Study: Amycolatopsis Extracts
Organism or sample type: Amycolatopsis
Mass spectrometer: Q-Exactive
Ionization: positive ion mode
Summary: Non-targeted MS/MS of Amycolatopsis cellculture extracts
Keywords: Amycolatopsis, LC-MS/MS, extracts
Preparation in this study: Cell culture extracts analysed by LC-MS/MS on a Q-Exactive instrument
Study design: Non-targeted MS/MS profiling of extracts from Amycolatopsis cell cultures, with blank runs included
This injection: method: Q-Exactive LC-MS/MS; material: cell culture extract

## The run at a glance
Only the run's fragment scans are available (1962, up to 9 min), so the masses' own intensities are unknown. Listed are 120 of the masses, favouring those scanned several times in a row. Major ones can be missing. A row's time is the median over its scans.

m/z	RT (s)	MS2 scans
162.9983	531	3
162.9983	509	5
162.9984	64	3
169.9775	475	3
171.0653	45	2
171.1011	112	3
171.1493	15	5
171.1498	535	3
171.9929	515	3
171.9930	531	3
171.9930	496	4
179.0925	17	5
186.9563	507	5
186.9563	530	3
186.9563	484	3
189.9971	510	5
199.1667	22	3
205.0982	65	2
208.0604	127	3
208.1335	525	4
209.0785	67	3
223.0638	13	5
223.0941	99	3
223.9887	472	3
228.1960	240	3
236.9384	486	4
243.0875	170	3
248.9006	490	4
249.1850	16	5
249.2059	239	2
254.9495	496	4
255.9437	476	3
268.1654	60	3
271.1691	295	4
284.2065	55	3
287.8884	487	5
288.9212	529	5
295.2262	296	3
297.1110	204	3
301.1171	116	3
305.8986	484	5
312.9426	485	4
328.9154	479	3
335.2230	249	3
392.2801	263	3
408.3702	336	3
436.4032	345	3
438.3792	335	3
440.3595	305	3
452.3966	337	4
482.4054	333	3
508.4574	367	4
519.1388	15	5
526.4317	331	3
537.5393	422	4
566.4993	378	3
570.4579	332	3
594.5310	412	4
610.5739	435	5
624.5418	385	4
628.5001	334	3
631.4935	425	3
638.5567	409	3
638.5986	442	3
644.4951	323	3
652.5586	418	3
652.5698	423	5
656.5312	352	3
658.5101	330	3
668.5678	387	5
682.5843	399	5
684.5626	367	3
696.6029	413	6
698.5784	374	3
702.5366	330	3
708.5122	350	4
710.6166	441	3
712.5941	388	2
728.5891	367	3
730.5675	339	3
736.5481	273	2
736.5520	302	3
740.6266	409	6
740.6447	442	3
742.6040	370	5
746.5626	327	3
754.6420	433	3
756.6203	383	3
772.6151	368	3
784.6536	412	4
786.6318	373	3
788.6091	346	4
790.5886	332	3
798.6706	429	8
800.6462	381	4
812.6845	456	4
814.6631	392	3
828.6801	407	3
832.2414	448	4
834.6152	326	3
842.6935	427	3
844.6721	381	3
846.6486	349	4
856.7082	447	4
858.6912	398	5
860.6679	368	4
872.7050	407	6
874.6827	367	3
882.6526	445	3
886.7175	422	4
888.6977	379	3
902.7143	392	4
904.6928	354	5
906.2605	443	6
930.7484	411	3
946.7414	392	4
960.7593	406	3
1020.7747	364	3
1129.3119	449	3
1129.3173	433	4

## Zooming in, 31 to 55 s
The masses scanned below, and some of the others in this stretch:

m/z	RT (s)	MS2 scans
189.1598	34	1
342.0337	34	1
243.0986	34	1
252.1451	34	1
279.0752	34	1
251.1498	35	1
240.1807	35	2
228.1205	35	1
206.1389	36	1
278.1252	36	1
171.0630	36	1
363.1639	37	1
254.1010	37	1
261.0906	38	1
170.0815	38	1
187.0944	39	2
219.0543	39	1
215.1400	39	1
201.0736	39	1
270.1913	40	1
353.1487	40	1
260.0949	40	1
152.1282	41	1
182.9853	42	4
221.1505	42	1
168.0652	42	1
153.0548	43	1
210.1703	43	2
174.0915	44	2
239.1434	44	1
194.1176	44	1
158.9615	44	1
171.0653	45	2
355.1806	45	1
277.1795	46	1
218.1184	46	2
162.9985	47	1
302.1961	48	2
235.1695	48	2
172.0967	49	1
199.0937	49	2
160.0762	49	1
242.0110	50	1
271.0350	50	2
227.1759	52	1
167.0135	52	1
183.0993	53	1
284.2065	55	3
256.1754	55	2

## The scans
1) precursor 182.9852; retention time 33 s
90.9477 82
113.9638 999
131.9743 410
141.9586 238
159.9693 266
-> Reads as inorganic or metal-containing ion. Estimated probability 0.80.

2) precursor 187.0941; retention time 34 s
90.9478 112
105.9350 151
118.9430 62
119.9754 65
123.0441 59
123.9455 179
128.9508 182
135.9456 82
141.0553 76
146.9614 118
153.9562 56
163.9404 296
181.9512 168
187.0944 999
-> Fragments with one fitting formula: 141.0553 C7H9O3+. No formula scored well. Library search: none.

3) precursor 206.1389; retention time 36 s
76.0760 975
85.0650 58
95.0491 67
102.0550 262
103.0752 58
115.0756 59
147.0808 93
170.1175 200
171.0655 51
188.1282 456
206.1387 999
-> [M+H]+ of Dexpanthenol (C9H19NO4); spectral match. CC(C)(CO)C(O)C(=O)NCCCO.
Peak formulas, by exact mass:
- 76.0760 = C3H10NO+
- 85.0650 = C5H9O+
- 95.0491 = C6H7O+
- 102.0550 = C4H8NO2+ (*C(=O)NCCCO)
- 103.0752 = C5H11O2+ (*C(O)C(C)(C)CO)
- 170.1175 = C9H16NO2+
- 188.1282 = C9H18NO3+
- 206.1387 = C9H20NO4+ (precursor)

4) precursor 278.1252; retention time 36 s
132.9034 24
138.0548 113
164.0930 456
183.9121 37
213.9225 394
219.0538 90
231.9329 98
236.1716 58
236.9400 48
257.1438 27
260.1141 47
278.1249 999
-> Tentative composition C12H16N5O3+.

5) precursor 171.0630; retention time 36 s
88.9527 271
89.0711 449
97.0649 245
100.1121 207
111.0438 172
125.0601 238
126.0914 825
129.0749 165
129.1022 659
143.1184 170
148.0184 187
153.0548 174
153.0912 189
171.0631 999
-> Fragments with one fitting formula: 89.0711 C3H9N2O+. No formula scored well. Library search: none.

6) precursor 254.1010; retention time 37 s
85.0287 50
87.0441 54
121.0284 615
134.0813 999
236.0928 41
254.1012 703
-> Candidate ion formulas, none certain: C12H16NO5+, score 0.84. If right, neutral C12H15NO5, [M+H]+. Under C12H16NO5+: peaks explained: 236.0928 C12H14NO4+, 134.0813 C5H12NO3+, 121.0284 C7H5O2+, 87.0441 C4H7O2+, 85.0287 C4H5O2+. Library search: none.

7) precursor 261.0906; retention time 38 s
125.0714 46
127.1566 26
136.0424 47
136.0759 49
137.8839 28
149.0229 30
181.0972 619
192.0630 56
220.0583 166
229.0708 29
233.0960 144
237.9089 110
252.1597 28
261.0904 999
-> Ion C10H17N2O4S+, likely [M+H]+ of C10H16N2O4S; structure open. Estimated probability 0.83. Likely class: Carboxylic acids and derivatives.
Possible structures for C10H16N2O4S [M+H]+ (probability):
- CS(=O)(=O)CCC1NC(=O)C2CCCN2C1=O (in silico): 16%
- none of these: 84%
Peak formulas, by exact mass:
- 125.0714 = C6H9N2O+
- 136.0424 = C4H10NO2S+
- 136.0759 = C8H10NO+
- 149.0229 = C8H5O3+
- 181.0972 = C9H13N2O2+
- 233.0960 = C9H17N2O3S+
- 261.0904 = C10H17N2O4S+ (precursor)

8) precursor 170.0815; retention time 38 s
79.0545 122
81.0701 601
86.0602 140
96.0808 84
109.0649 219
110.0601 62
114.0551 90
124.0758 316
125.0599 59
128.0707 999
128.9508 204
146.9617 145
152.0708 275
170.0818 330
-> Composition C8H12NO3+; not identified further. Estimated probability 0.98.
Peak formulas, by exact mass:
- 79.0545 = C6H7+
- 81.0701 = C6H9+
- 86.0602 = C4H8NO+
- 96.0808 = C6H10N+
- 109.0649 = C7H9O+
- 110.0601 = C6H8NO+
- 114.0551 = C5H8NO2+
- 124.0758 = C7H10NO+
- 125.0599 = C7H9O2+
- 128.0707 = C6H10NO2+
- 152.0708 = C8H10NO2+
- 170.0818 = C8H12NO3+ (precursor)

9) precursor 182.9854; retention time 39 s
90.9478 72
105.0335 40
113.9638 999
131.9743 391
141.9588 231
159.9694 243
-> Reads as inorganic or metal-containing ion. Estimated probability 0.80.

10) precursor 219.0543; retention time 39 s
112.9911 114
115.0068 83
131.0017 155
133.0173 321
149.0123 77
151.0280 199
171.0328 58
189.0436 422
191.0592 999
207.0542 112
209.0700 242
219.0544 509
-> Probably not a sample metabolite as such: calcium adduct ion, CaC7H15O5+. Estimated probability 0.96.

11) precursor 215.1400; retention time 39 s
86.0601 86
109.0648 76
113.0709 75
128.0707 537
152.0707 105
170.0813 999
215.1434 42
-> Tentative composition C10H19N2O3+. A better scan would help confirm this. Estimated probability 0.62.
Peak formulas, by exact mass:
- 86.0601 = C4H8NO+
- 109.0648 = C7H9O+
- 113.0709 = C5H9N2O+
- 128.0707 = C6H10NO2+
- 152.0707 = C8H10NO2+
- 170.0813 = C8H12NO3+

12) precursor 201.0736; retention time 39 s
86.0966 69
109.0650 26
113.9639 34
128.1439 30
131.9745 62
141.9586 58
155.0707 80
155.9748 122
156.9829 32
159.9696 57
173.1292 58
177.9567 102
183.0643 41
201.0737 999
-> No formula scored well. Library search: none.

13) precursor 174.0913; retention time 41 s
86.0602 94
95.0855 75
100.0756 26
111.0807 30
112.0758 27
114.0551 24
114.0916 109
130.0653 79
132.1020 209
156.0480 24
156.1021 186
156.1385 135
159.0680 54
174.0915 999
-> Tentative composition C11H12NO+.

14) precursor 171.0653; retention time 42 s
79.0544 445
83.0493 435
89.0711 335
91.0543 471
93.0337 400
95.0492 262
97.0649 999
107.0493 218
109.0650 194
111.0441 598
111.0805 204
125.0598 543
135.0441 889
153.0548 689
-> Mass differences fit H2O to 153.0548, 2 H2O to 135.0441, C2H4O2 to 111.0441, C2H2O3 to 97.0649. Fragments with one fitting formula: 91.0543 C7H7+, 89.0711 C3H9N2O+, 79.0544 C6H7+. Commonly read as 91.0543 (benzyl or tropylium), though other structures fit. No formula scored well. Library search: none.

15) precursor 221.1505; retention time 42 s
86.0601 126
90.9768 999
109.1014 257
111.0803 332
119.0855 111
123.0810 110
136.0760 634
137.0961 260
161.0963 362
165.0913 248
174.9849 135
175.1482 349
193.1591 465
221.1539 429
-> Fragments with one fitting formula: 109.1014 C8H13+, 86.0601 C4H8NO+. No formula scored well. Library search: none.

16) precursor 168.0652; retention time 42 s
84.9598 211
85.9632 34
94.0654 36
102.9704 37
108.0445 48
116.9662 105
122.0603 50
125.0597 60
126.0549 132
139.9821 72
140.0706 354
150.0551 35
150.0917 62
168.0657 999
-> Ion C8H10NO3+, likely [M+H]+ of C8H9NO3; structure open. A better scan would help confirm this. Estimated probability 0.79.
Possible structures for C8H9NO3 [M+H]+ (probability):
- 4-Hydroxy-3-methoxybenzamide, COc1cc(C(N)=O)ccc1O: 36%
- 3-hydroxy-4-methoxybenzamide, COc1ccc(C(N)=O)cc1O: 10%
- none of these: 54%
Peak formulas, by exact mass:
- 94.0654 = C6H8N+
- 108.0445 = C6H6NO+
- 122.0603 = C7H8NO+
- 125.0597 = C7H9O2+
- 126.0549 = C6H8NO2+
- 140.0706 = C7H10NO2+
- 150.0551 = C8H8NO2+
- 168.0657 = C8H10NO3+ (precursor)

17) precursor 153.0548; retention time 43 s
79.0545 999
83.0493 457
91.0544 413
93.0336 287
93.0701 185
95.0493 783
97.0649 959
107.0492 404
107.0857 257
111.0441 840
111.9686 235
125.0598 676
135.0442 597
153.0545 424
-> Composition C8H9O3+; not identified further. Estimated probability 1.00.
Peak formulas, by exact mass:
- 79.0545 = C6H7+
- 83.0493 = C5H7O+
- 91.0544 = C7H7+
- 93.0336 = C6H5O+
- 95.0493 = C6H7O+
- 97.0649 = C6H9O+
- 107.0492 = C7H7O+
- 111.0441 = C6H7O2+
- 125.0598 = C7H9O2+
- 135.0442 = C8H7O2+
- 153.0545 = C8H9O3+ (precursor)

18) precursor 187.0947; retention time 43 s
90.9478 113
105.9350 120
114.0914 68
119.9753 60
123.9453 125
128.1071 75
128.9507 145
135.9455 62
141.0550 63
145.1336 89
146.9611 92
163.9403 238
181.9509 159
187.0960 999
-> No formula scored well. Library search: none.

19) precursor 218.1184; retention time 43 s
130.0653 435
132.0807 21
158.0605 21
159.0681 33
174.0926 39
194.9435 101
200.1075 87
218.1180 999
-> Ion C13H16NO2+, likely [M+H]+ of C13H15NO2; structure open. Estimated probability 0.97.
Peak formulas, by exact mass:
- 130.0653 = C9H8N+
- 132.0807 = C9H10N+
- 158.0605 = C10H8NO+
- 174.0926 = C11H12NO+
- 200.1075 = C13H14NO+
- 218.1180 = C13H16NO2+ (precursor)

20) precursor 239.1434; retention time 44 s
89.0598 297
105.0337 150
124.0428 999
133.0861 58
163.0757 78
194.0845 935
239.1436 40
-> Mass differences fit C2H7N to 194.0845. Fragments with one fitting formula: 89.0598 C4H9O2+. Commonly read as 89.0598 (polyethylene glycol unit), though other structures fit. No formula scored well. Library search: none.

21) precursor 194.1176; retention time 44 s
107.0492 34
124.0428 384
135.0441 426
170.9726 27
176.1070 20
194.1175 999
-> Composition C11H16NO2+; not identified further. Estimated probability 0.96.
Peak formulas, by exact mass:
- 107.0492 = C7H7O+
- 135.0441 = C8H7O2+
- 176.1070 = C11H14NO+
- 194.1175 = C11H16NO2+ (precursor)

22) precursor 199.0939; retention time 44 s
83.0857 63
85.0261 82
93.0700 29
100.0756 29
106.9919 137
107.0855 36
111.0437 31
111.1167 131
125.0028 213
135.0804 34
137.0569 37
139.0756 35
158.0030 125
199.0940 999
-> Tentative composition C8H16NaO4+.

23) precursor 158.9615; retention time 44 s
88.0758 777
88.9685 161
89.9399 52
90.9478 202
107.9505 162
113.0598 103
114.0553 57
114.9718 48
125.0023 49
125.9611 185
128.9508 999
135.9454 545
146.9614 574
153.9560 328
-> Reads as salt cluster ion. Estimated probability 0.80.

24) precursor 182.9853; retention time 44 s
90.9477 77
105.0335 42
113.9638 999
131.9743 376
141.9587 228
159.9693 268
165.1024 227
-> Reads as inorganic or metal-containing ion. Estimated probability 0.80.

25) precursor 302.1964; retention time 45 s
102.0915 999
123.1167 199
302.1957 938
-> [M+H]+ of C15H27NO5; best candidate, uncertain: CC1(C)CC(OC(=O)CCC(=O)O)CC(C)(C)N1CCO. Estimated probability 0.65.
Possible structures for C15H27NO5 [M+H]+ (probability):
- CC1(C)CC(OC(=O)CCC(=O)O)CC(C)(C)N1CCO: 65%
- CC1(C)CC(O)CC(C)(C)N1CCOC(=O)CCC(=O)O: 5%
- CCON1C(C)(C)CC(OC(=O)CCC(=O)O)CC1(C)C: 4%
- CC(O)N1C(C)(C)CC(OC(=O)CCC(=O)O)CC1(C)C: 3%
- none of these: 23%
Peak formulas, by exact mass:
- 102.0915 = C5H12NO+
- 123.1167 = C9H15+
- 302.1957 = C15H28NO5+ (precursor)

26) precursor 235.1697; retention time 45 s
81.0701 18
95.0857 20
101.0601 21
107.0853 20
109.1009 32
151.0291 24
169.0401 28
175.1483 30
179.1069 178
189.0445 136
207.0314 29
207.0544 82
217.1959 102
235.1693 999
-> Tentative composition C15H23O2+.

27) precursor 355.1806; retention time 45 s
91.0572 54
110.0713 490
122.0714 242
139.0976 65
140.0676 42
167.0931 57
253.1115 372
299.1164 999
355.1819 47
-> Fragments with one fitting formula: 139.0976 C6H11N4+. Candidate ion formulas, none certain: C16H27N4O3S+, score 0.10. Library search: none.

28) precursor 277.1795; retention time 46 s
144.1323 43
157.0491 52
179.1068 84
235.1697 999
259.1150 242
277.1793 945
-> Tentative composition C17H25O3+. Estimated probability 0.89.
Possible structures for C17H24O3 [M+H]+ (probability):
- CCC1(CC)C(=O)CC1c1cc(OC)c(OC)cc1C: 12%
- none of these: 88%
Peak formulas, by exact mass:
- 179.1068 = C11H15O2+
- 235.1697 = C15H23O2+
- 277.1793 = C17H25O3+ (precursor)

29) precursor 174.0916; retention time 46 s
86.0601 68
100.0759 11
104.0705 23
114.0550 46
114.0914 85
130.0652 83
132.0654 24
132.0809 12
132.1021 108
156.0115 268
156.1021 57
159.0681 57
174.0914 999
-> Tentative composition C11H12NO+.

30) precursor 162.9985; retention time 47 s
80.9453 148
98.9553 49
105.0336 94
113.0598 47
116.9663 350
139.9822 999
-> Reads as inorganic or metal-containing ion. Estimated probability 0.80.

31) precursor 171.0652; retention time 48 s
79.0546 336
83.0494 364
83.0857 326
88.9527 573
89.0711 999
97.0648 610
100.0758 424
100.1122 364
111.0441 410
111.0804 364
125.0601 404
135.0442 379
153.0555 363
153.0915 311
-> Composition C8H11O4+; not identified further. Estimated probability 0.99.
Peak formulas, by exact mass:
- 79.0546 = C6H7+
- 83.0494 = C5H7O+
- 83.0857 = C6H11+
- 97.0648 = C6H9O+
- 111.0441 = C6H7O2+
- 125.0601 = C7H9O2+
- 135.0442 = C8H7O2+
- 153.0555 = C8H9O3+

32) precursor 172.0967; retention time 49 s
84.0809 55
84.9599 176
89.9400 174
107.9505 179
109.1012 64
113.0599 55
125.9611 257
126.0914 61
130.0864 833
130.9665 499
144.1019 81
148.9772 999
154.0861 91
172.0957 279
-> Composition C8H14NO3+; not identified further. A better scan would help confirm this. Much of the strong signal is not assigned to this ion.

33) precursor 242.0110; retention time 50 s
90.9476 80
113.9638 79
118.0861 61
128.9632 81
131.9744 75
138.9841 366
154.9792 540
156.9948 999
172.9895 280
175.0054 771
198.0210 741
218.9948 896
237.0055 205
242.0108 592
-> Probably not a sample metabolite as such: iron adduct ion, FeC8H12NO4+. Estimated probability 0.91.

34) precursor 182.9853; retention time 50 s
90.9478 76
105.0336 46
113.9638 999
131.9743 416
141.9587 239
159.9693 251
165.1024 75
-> Reads as inorganic or metal-containing ion. Estimated probability 0.80.

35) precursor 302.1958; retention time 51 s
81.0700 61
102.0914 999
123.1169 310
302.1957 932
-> [M+H]+ of C15H27NO5; best candidate, uncertain: CC1(C)CC(OC(=O)CCC(=O)O)CC(C)(C)N1CCO. Estimated probability 0.65.
Possible structures for C15H27NO5 [M+H]+ (probability):
- CC1(C)CC(OC(=O)CCC(=O)O)CC(C)(C)N1CCO: 65%
- CC1(C)CC(O)CC(C)(C)N1CCOC(=O)CCC(=O)O: 5%
- CCON1C(C)(C)CC(OC(=O)CCC(=O)O)CC1(C)C: 4%
- CC(O)N1C(C)(C)CC(OC(=O)CCC(=O)O)CC1(C)C: 3%
- none of these: 23%
Peak formulas, by exact mass:
- 81.0700 = C6H9+
- 102.0914 = C5H12NO+
- 123.1169 = C9H15+
- 302.1957 = C15H28NO5+ (precursor)

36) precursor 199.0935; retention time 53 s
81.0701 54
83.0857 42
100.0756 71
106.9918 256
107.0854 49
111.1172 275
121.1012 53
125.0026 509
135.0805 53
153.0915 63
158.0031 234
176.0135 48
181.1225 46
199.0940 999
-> Tentative composition C8H16NaO4+.

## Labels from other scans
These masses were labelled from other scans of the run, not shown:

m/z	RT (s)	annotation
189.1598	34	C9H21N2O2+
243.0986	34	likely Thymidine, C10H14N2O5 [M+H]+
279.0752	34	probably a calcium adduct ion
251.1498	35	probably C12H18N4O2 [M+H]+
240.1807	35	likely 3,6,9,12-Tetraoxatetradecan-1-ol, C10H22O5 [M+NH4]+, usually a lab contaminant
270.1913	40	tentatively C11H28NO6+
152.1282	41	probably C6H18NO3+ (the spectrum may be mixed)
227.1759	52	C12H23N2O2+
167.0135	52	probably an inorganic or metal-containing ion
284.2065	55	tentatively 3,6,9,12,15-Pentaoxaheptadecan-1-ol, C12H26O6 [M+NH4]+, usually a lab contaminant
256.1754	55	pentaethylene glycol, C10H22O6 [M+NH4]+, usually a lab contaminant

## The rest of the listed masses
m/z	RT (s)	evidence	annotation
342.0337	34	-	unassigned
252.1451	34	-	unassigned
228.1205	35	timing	probably [M+Na]+ of the molecule that gives 206.1389 (putatively Dexpanthenol)
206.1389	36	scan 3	putatively Dexpanthenol, C9H19NO4 [M+H]+
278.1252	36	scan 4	tentatively C12H16N5O3+
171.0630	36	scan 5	unassigned
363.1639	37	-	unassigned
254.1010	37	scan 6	unassigned
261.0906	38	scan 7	probably C10H16N2O4S [M+H]+
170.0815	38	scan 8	C8H12NO3+
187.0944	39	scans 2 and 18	unassigned
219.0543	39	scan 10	probably a calcium adduct ion
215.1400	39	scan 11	tentatively C10H19N2O3+
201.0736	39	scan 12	unassigned
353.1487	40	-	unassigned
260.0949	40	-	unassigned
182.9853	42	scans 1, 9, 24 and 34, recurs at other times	probably an inorganic or metal-containing ion (perhaps background, or a peak's tail)
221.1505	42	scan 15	unassigned
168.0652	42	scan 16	probably C8H9NO3 [M+H]+
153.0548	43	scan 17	C8H9O3+
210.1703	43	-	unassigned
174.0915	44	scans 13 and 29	tentatively C11H12NO+
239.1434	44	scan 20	unassigned
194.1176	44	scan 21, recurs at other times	C11H16NO2+ (perhaps background, or a peak's tail)
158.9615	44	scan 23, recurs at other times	probably a salt cluster ion (perhaps background, or a peak's tail)
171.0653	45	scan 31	C8H11O4+
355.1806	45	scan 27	unassigned
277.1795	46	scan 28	tentatively C17H25O3+
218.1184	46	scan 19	probably C13H15NO2 [M+H]+
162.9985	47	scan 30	probably an inorganic or metal-containing ion
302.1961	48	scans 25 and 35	tentatively CC1(C)CC(OC(=O)CCC(=O)O)CC(C)(C)N1CCO, C15H27NO5 [M+H]+, usually a lab contaminant
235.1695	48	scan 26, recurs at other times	tentatively C15H23O2+ (perhaps background, or a peak's tail)
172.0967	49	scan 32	probably C8H14NO3+ (the spectrum may be mixed)
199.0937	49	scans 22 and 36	tentatively C8H16NaO4+
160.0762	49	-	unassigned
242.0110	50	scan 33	probably an iron adduct ion
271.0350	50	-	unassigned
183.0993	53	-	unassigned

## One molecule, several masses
- At 36 s, 2 masses probably come from one molecule, putatively Dexpanthenol (C9H19NO4): 206.1389 [M+H]+ and 228.1205 [M+Na]+.